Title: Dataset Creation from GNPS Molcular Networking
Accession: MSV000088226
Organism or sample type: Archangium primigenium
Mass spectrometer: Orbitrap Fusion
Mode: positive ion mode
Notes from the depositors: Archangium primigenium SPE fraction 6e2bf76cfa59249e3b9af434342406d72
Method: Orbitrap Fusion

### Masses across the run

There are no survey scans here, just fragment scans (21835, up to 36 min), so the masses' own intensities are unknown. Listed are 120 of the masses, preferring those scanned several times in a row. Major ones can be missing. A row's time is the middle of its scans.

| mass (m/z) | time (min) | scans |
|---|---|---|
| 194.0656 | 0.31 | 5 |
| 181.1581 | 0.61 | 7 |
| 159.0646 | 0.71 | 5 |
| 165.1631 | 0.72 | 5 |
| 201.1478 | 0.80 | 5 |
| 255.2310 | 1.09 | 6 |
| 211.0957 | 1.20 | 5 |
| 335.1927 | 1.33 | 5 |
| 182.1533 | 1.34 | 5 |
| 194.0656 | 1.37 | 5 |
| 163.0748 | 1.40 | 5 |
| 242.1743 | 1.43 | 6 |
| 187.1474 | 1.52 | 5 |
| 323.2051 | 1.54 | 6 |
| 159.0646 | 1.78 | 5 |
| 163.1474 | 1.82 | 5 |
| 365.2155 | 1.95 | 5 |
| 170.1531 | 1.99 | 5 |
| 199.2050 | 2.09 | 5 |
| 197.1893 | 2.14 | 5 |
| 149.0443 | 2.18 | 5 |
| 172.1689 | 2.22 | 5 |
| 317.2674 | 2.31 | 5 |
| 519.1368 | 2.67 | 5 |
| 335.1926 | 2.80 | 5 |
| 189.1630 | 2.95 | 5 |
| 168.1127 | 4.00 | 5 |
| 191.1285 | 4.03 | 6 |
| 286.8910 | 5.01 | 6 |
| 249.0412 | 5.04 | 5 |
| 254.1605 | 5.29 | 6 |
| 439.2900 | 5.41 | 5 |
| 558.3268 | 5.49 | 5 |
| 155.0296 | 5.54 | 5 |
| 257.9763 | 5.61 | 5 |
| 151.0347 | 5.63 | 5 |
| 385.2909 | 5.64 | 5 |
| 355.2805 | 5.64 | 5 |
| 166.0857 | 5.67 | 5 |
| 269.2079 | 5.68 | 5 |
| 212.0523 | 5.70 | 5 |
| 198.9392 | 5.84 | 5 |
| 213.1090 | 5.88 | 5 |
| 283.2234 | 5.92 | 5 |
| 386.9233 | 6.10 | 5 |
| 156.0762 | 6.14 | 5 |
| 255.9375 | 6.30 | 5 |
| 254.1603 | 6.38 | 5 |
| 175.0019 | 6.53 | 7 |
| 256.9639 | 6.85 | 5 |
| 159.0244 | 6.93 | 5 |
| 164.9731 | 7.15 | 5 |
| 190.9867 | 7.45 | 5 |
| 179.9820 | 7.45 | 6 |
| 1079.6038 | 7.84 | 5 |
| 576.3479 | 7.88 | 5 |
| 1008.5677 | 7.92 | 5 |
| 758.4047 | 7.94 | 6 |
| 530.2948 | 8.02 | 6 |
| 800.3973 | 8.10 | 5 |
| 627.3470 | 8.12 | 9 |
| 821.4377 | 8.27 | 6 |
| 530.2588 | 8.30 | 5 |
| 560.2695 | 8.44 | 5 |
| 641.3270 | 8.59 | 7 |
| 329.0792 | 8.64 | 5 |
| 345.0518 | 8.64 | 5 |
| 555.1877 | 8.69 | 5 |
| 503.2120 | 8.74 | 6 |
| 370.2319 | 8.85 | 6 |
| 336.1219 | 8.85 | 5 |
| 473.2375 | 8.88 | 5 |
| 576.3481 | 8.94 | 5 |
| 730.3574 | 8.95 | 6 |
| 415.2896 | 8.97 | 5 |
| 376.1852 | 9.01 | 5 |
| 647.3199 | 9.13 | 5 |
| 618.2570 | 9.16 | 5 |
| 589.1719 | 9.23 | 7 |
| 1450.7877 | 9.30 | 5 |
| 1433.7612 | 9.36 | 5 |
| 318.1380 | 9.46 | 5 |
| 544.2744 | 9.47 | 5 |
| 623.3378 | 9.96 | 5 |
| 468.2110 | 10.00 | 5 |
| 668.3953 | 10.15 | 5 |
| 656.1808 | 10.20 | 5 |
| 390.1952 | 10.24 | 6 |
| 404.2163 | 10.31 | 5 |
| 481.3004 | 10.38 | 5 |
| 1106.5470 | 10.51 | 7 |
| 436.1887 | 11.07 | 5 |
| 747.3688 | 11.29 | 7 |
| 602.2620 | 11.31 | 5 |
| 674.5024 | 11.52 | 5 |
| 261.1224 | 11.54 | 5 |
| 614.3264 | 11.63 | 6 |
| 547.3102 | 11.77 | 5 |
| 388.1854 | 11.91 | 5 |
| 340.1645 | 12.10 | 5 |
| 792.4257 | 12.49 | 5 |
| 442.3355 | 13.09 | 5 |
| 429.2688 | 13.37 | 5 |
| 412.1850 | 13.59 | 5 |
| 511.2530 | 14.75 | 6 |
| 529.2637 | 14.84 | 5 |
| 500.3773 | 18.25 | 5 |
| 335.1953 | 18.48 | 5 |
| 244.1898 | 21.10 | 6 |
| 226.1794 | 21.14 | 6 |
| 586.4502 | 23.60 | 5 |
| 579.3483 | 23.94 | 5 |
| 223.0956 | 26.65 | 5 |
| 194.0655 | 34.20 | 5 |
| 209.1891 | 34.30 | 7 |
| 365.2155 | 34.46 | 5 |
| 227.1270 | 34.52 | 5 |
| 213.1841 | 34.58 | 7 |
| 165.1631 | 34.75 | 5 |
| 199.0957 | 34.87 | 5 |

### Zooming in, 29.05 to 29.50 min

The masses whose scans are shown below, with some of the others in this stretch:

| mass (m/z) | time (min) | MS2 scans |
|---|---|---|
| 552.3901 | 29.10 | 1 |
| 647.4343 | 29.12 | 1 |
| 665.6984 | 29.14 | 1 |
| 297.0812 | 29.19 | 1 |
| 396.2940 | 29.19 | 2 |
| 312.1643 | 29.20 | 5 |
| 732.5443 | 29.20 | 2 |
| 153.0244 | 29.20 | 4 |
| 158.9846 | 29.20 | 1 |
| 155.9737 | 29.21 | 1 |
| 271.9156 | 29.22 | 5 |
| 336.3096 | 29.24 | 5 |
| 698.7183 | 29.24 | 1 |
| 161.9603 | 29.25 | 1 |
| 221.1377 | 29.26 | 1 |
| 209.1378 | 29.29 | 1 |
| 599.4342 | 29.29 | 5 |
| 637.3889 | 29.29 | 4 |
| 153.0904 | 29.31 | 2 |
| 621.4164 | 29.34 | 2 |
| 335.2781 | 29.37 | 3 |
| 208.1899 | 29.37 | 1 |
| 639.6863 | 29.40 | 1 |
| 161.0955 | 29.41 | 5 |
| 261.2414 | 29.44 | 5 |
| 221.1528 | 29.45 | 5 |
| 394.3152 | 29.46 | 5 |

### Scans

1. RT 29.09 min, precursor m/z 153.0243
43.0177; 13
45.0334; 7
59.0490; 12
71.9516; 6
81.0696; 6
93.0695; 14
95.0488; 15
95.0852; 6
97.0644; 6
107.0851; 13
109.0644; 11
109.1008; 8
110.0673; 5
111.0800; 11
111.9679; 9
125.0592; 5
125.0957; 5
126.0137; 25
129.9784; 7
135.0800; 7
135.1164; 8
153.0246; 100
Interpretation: Losses from the precursor: HCN to 126.0137.

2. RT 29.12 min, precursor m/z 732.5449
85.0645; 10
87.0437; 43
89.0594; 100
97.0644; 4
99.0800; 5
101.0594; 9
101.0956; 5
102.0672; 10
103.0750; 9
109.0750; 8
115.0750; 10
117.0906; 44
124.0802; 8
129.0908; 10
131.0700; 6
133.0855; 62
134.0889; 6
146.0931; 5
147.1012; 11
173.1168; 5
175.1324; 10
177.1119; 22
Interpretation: C36H78NO13+; most likely C36H74O13 as [M+NH4]+. No structure assigned. Confidence 0.82. Likely class: Organooxygen compounds.
Peak assignments: 85.0645: C5H9O+; 87.0437: C4H7O2+; 89.0594: C4H9O2+; 97.0644: C6H9O+; 99.0800: C6H11O+; 101.0594: C5H9O2+; 101.0956: C6H13O+; 103.0750: C5H11O2+; 115.0750: C6H11O2+; 117.0906: C6H13O2+; 129.0908: C7H13O2+; 131.0700: C6H11O3+; 133.0855: C6H13O3+; 147.1012: C7H15O3+; 173.1168: C9H17O3+; 175.1324: C9H19O3+; 177.1119: C8H17O4+

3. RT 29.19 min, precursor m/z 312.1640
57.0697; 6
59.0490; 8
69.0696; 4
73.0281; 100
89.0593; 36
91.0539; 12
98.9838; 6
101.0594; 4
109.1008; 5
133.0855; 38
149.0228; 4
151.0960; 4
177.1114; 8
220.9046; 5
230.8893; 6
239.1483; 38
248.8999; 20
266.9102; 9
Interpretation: C12H26NO8+; most likely C12H22O8 as [M+NH4]+. No structure assigned. Confidence 0.77.
Candidates for C12H22O8 [M+NH4]+, with the chance of each: O=COCCOCCOCCOCCOCCOC=O (in silico) 0.14; O=C(O)CCOCCOCCOCCOCCC(=O)O 0.07; something else 0.79
Peak assignments: 57.0697: C4H9+; 59.0490: C3H7O+; 69.0696: C5H9+; 73.0281: C3H5O2+; 89.0593: C4H9O2+; 91.0539: C7H7+; 101.0594: C5H9O2+; 109.1008: C8H13+; 133.0855: C6H13O3+ (loss of C6H13NO5); 149.0228: C8H5O3+; 151.0960: C6H15O4+ (loss of C6H11NO4); 177.1114: C8H17O4+ (loss of C4H9NO4); 239.1483: C10H23O6+ (loss of C2H3NO2)

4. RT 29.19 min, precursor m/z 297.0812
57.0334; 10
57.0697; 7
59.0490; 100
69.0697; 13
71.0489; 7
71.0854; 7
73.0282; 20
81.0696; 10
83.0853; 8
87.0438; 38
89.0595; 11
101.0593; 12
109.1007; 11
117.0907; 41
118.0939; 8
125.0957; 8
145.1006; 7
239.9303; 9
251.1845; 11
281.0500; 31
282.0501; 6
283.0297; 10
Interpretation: Fragments with one fitting formula: 101.0593 C5H9O2+, 89.0595 C4H9O2+, 87.0438 C4H7O2+, 83.0853 C6H11+, 81.0696 C6H9+, 73.0282 C3H5O2+, 71.0854 C5H11+, 71.0489 C4H7O+, 69.0697 C5H9+, 59.0490 C3H7O+, 57.0697 C4H9+, 57.0334 C3H5O+.

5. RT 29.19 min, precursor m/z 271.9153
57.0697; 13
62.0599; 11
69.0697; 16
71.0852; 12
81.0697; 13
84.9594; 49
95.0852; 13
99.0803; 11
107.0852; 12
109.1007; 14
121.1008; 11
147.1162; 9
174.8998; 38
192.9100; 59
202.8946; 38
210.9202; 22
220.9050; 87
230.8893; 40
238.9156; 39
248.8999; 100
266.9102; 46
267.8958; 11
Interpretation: Fragments with one fitting formula: 71.0852 C5H11+, 69.0697 C5H9+, 62.0599 C2H8NO+, 57.0697 C4H9+.

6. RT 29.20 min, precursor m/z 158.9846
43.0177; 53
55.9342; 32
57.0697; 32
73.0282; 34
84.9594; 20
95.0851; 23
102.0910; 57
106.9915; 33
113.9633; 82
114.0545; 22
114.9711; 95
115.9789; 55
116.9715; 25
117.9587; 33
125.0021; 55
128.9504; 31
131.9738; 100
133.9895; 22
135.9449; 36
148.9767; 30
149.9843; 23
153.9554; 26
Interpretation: Likely iron adduct ion: FeC3H7N2O2+. Confidence 0.97.

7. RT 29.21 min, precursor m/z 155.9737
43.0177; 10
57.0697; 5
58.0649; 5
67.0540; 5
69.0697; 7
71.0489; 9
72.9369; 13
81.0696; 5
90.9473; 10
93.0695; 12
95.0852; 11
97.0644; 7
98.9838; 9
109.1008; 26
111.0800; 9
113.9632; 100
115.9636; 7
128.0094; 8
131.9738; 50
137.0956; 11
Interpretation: Likely iron adduct ion: FeC4H6NO2+. Confidence 0.97.

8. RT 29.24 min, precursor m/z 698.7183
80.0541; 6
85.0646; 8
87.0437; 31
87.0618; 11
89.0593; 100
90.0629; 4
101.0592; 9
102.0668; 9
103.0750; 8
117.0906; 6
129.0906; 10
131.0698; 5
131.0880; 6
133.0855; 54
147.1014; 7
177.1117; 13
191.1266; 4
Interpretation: Fragments with one fitting formula: 147.1014 C7H15O3+, 133.0855 C6H13O3+, 131.0698 C6H11O3+, 129.0906 C7H13O2+, 117.0906 C6H13O2+, 103.0750 C5H11O2+, 101.0592 C5H9O2+, 89.0593 C4H9O2+, 87.0437 C4H7O2+, 85.0646 C5H9O+. Possible markers: 133.0855 (polyethylene glycol unit), 89.0593 (polyethylene glycol unit).

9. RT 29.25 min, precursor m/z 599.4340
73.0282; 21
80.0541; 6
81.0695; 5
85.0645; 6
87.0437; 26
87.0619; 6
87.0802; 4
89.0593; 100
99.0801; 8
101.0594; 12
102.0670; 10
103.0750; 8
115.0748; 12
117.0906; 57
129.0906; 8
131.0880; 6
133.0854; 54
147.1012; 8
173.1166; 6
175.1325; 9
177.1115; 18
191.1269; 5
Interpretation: Tentative composition C30H63O11+. Confidence 0.70.
Peak assignments: 73.0282: C3H5O2+; 81.0695: C6H9+; 85.0645: C5H9O+; 87.0437: C4H7O2+; 87.0802: C5H11O+; 89.0593: C4H9O2+; 99.0801: C6H11O+; 101.0594: C5H9O2+; 103.0750: C5H11O2+; 115.0748: C6H11O2+; 117.0906: C6H13O2+; 129.0906: C7H13O2+; 133.0854: C6H13O3+; 147.1012: C7H15O3+; 173.1166: C9H17O3+; 175.1325: C9H19O3+; 177.1115: C8H17O4+; 191.1269: C9H19O4+

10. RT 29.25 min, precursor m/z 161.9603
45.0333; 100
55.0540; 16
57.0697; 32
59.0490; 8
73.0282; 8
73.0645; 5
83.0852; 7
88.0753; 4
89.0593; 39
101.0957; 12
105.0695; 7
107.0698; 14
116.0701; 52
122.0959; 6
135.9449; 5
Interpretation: No annotation.

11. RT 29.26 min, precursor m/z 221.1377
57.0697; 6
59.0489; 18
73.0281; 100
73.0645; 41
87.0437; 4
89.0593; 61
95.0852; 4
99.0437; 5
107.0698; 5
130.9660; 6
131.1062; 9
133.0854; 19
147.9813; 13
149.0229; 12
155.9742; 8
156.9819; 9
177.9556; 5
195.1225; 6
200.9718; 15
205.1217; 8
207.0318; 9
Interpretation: C10H21O5+; most likely C10H20O5 as [M+H]+. No structure assigned. Confidence 0.80.
Peak assignments: 57.0697: C4H9+ (loss of C6H12O5); 59.0489: C3H7O+ (loss of C7H14O4); 73.0281: C3H5O2+ (loss of C7H16O3); 73.0645: C4H9O+ (loss of C6H12O4); 87.0437: C4H7O2+ (loss of C6H14O3); 89.0593: C4H9O2+ (loss of C6H12O3); 95.0852: C7H11+; 99.0437: C5H7O2+; 107.0698: C4H11O3+ (loss of C6H10O2); 131.1062: C7H15O2+ (loss of C3H6O3); 133.0854: C6H13O3+ (loss of C4H8O2); 195.1225: C8H19O5+ (loss of C2H2)

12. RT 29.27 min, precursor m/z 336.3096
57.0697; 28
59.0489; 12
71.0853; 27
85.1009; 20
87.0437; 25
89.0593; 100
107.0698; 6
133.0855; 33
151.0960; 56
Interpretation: Triethylene Glycol Monododecyl Ether, CCCCCCCCCCCCOCCOCCOCCO or a close isomer (C18H38O4, [M+NH4]+). Confidence 0.91. Likely class: Organooxygen compounds.
Candidates for C18H38O4 [M+NH4]+, with the chance of each: Triethylene Glycol Monododecyl Ether, CCCCCCCCCCCCOCCOCCOCCO 0.34; 2-[2-[2-(10-methylundecoxy)ethoxy]ethoxy]ethanol, CC(C)CCCCCCCCCOCCOCCOCCO 0.06; 2-[2-[2-(3-methylundecoxy)ethoxy]ethoxy]ethanol, CCCCCCCCC(C)CCOCCOCCOCCO 0.05; 2-[2-[2-(9-methylundecoxy)ethoxy]ethoxy]ethanol, CCC(C)CCCCCCCCOCCOCCOCCO 0.04; 2-[2-[2-(5-methylundecoxy)ethoxy]ethoxy]ethanol, CCCCCCC(C)CCCCOCCOCCOCCO 0.03; something else 0.48
Peak assignments: 57.0697: C4H9+; 59.0489: C3H7O+; 71.0853: C5H11+; 85.1009: C6H13+; 87.0437: C4H7O2+; 107.0698: C4H11O3+; 151.0960: C6H15O4+ (loss of C12H27N)

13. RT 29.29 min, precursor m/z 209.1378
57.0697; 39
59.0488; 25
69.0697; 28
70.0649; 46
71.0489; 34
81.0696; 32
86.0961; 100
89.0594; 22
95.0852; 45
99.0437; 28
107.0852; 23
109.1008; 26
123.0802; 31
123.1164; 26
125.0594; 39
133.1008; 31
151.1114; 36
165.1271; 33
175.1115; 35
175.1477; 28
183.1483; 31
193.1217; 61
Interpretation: Fragments with one fitting formula: 89.0594 C4H9O2+, 86.0961 C5H12N+, 70.0649 C4H8N+, 59.0488 C3H7O+, 57.0697 C4H9+. Possible markers: 89.0594 (polyethylene glycol unit), 86.0961 (leucine or isoleucine immonium), 70.0649 (proline immonium).

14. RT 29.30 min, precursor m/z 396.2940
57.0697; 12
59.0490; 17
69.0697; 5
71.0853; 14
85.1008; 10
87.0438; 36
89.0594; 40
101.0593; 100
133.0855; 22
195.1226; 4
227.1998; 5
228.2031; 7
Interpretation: C19H42NO7+; most likely C19H38O7 as [M+NH4]+. No structure assigned. Confidence 0.83.
Peak assignments: 57.0697: C4H9+; 59.0490: C3H7O+; 69.0697: C5H9+; 71.0853: C5H11+; 85.1008: C6H13+; 87.0438: C4H7O2+; 89.0594: C4H9O2+; 101.0593: C5H9O2+; 133.0855: C6H13O3+; 195.1226: C8H19O5+

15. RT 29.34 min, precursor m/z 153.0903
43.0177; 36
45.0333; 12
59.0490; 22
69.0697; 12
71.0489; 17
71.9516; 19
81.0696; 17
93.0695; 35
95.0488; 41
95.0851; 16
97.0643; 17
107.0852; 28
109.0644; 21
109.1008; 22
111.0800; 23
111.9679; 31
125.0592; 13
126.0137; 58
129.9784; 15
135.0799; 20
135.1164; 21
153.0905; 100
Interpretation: C9H13O2+; most likely C9H12O2 as [M+H]+. No structure assigned. Confidence 0.94.
Peak assignments: 43.0177: C2H3O+ (loss of C7H10O); 45.0333: C2H5O+ (loss of C7H8O); 59.0490: C3H7O+ (loss of C6H6O); 69.0697: C5H9+ (loss of C4H4O2); 71.0489: C4H7O+ (loss of C5H6O); 81.0696: C6H9+ (loss of C3H4O2); 93.0695: C7H9+ (loss of C2H4O2); 95.0488: C6H7O+ (loss of C3H6O); 95.0851: C7H11+ (loss of C2H2O2); 97.0643: C6H9O+ (loss of C3H4O); 107.0852: C8H11+ (loss of CH2O2); 109.0644: C7H9O+ (loss of C2H4O); 109.1008: C8H13+ (loss of CO2); 111.0800: C7H11O+ (loss of C2H2O); 125.0592: C7H9O2+ (loss of C2H4); 135.0799: C9H11O+ (loss of H2O); 153.0905: C9H13O2+ (precursor)

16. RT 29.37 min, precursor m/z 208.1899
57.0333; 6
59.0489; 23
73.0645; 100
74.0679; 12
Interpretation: C10H26NO3+; most likely C10H22O3 as [M+NH4]+. No structure assigned. Confidence 0.89. Likely class: Organooxygen compounds.
Peak assignments: 57.0333: C3H5O+; 59.0489: C3H7O+; 73.0645: C4H9O+

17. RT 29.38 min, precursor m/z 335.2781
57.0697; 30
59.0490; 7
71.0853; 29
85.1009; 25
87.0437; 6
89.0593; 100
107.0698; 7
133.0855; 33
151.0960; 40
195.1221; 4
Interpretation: Tentatively 2-[2-[2-(2-decoxyethoxy)ethoxy]ethoxy]ethanol, CCCCCCCCCCOCCOCCOCCOCCO or a related isomer (C18H38O5, [M+H]+). Confidence 0.69. Likely class: Organooxygen compounds.
Peak assignments: 57.0697: C4H9+; 59.0490: C3H7O+; 71.0853: C5H11+; 85.1009: C6H13+; 87.0437: C4H7O2+; 107.0698: C4H11O3+; 151.0960: C6H15O4+ (loss of C12H24O); 195.1221: C8H19O5+ (loss of C10H20)

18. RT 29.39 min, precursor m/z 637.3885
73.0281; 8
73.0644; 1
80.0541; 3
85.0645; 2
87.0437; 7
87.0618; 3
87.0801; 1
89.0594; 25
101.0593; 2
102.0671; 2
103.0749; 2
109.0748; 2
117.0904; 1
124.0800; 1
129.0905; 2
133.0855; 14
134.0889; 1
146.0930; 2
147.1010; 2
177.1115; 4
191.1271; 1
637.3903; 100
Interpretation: Fragments with one fitting formula: 147.1010 C7H15O3+, 133.0855 C6H13O3+, 129.0905 C7H13O2+, 103.0749 C5H11O2+, 101.0593 C5H9O2+, 89.0594 C4H9O2+, 87.0437 C4H7O2+, 85.0645 C5H9O+, 73.0644 C4H9O+, 73.0281 C3H5O2+. Possible markers: 133.0855 (polyethylene glycol unit), 89.0594 (polyethylene glycol unit). Tentative formulas, best first: C30H57N2O12+ 0.34.

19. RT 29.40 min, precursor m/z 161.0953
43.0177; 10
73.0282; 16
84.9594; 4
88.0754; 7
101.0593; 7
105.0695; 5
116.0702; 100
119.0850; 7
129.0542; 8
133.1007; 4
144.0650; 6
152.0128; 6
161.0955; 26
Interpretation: Ion formula C11H13O+; adduct and structure open. This ion alone may not settle the call. Much of the strong signal is not assigned to this ion.

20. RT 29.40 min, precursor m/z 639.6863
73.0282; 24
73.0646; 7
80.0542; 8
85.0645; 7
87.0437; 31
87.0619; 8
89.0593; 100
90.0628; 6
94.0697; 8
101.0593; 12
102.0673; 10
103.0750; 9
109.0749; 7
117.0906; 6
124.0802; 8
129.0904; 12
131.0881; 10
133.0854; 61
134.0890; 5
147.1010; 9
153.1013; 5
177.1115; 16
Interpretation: Fragments with one fitting formula: 153.1013 C8H13N2O+, 147.1010 C7H15O3+, 133.0854 C6H13O3+, 129.0904 C7H13O2+, 117.0906 C6H13O2+, 103.0750 C5H11O2+, 101.0593 C5H9O2+, 89.0593 C4H9O2+, 87.0437 C4H7O2+, 85.0645 C5H9O+, 73.0646 C4H9O+, 73.0282 C3H5O2+. Possible markers: 133.0854 (polyethylene glycol unit), 89.0593 (polyethylene glycol unit).

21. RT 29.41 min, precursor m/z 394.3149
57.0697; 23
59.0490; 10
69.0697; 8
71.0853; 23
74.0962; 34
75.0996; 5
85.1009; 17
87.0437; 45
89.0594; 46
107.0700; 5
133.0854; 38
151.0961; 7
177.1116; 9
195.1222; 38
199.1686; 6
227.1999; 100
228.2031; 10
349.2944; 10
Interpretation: Tentative composition C20H44NO6+. Confidence 0.84.
Peak assignments: 57.0697: C4H9+; 59.0490: C3H7O+; 69.0697: C5H9+; 71.0853: C5H11+; 85.1009: C6H13+; 87.0437: C4H7O2+; 89.0594: C4H9O2+; 107.0700: C4H11O3+; 133.0854: C6H13O3+; 151.0961: C6H15O4+; 177.1116: C8H17O4+; 195.1222: C8H19O5+ (loss of C12H25NO); 199.1686: C12H23O2+; 349.2944: C19H41O5+ (loss of CH3NO)

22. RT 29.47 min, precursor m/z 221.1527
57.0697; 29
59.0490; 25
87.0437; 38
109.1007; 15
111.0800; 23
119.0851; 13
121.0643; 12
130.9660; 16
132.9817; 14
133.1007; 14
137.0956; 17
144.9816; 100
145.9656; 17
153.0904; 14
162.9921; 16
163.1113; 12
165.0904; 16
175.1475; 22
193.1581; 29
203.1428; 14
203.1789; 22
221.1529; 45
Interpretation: C14H21O2+; most likely C14H20O2 as [M+H]+. No structure assigned. Confidence 0.90.
Peak assignments: 57.0697: C4H9+ (loss of C10H12O2); 59.0490: C3H7O+ (loss of C11H14O); 87.0437: C4H7O2+ (loss of C10H14); 109.1007: C8H13+ (loss of C6H8O2); 111.0800: C7H11O+ (loss of C7H10O); 119.0851: C9H11+ (loss of C5H10O2); 121.0643: C8H9O+ (loss of C6H12O); 133.1007: C10H13+ (loss of C4H8O2); 137.0956: C9H13O+ (loss of C5H8O); 153.0904: C9H13O2+ (loss of C5H8); 163.1113: C11H15O+ (loss of C3H6O); 165.0904: C10H13O2+ (loss of C4H8); 175.1475: C13H19+ (loss of CH2O2); 193.1581: C13H21O+ (loss of CO); 203.1428: C14H19O+ (loss of H2O); 221.1529: C14H21O2+ (precursor)

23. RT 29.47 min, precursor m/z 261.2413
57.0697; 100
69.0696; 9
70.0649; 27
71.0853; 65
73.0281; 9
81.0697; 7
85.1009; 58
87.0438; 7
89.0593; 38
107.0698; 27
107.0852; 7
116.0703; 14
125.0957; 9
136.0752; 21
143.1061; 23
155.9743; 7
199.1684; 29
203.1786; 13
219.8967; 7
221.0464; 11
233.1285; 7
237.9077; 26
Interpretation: Fragments with one fitting formula: 107.0698 C4H11O3+, 89.0593 C4H9O2+, 85.1009 C6H13+, 71.0853 C5H11+, 57.0697 C4H9+. Possible markers: 89.0593 (polyethylene glycol unit).

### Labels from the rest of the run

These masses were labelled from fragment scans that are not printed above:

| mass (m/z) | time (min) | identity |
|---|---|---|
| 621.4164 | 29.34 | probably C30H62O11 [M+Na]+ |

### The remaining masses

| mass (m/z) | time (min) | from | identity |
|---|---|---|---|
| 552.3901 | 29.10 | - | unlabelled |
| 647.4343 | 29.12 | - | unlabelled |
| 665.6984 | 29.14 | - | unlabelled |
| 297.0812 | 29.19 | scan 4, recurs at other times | unlabelled (perhaps background, or a peak's tail) |
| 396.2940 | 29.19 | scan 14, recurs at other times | probably C19H38O7 [M+NH4]+ (perhaps background, or a peak's tail) |
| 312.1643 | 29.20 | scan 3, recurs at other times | probably C12H22O8 [M+NH4]+ (perhaps background, or a peak's tail) |
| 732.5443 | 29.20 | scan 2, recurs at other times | probably C36H74O13 [M+NH4]+ (perhaps background, or a peak's tail) |
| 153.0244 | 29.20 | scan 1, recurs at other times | unlabelled (perhaps background, or a peak's tail) |
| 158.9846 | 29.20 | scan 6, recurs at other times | probably an iron adduct ion (perhaps background, or a peak's tail) |
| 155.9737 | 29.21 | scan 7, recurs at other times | probably an iron adduct ion (perhaps background, or a peak's tail) |
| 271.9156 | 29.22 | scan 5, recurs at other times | unlabelled (perhaps background, or a peak's tail) |
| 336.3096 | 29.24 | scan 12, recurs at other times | Triethylene Glycol Monododecyl Ether or an isomer, C18H38O4 [M+NH4]+, usually a lab contaminant (perhaps background, or a peak's tail) |
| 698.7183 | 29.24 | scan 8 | unlabelled |
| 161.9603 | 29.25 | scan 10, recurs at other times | unlabelled (perhaps background, or a peak's tail) |
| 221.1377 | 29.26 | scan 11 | probably C10H20O5 [M+H]+ |
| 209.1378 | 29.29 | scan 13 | unlabelled |
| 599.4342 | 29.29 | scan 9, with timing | probably [M+H]+ of the molecule that gives 621.4164 (C30H62O11) |
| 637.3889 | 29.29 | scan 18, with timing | probably [M+K]+ of the molecule that gives 621.4164 (C30H62O11) |
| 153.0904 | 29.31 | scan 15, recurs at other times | probably C9H12O2 [M+H]+ (perhaps background, or a peak's tail) |
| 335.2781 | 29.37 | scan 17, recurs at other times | tentatively 2-[2-[2-(2-decoxyethoxy)ethoxy]ethoxy]ethanol or an isomer, C18H38O5 [M+H]+, usually a lab contaminant (perhaps background, or a peak's tail) |
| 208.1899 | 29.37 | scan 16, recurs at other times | probably C10H22O3 [M+NH4]+ (perhaps background, or a peak's tail) |
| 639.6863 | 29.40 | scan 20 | unlabelled |
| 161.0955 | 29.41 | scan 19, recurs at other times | probably C11H13O+ (the spectrum may be mixed) (perhaps background, or a peak's tail) |
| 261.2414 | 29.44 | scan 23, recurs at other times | unlabelled (perhaps background, or a peak's tail) |
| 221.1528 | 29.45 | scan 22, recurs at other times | probably C14H20O2 [M+H]+ (perhaps background, or a peak's tail) |
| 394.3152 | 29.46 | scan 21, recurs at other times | tentatively C20H44NO6+ (perhaps background, or a peak's tail) |

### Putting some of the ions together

- At 29.34 min, 3 masses probably come from one molecule, C30H62O11: 621.4164 [M+Na]+, 599.4342 [M+H]+ and 637.3889 [M+K]+.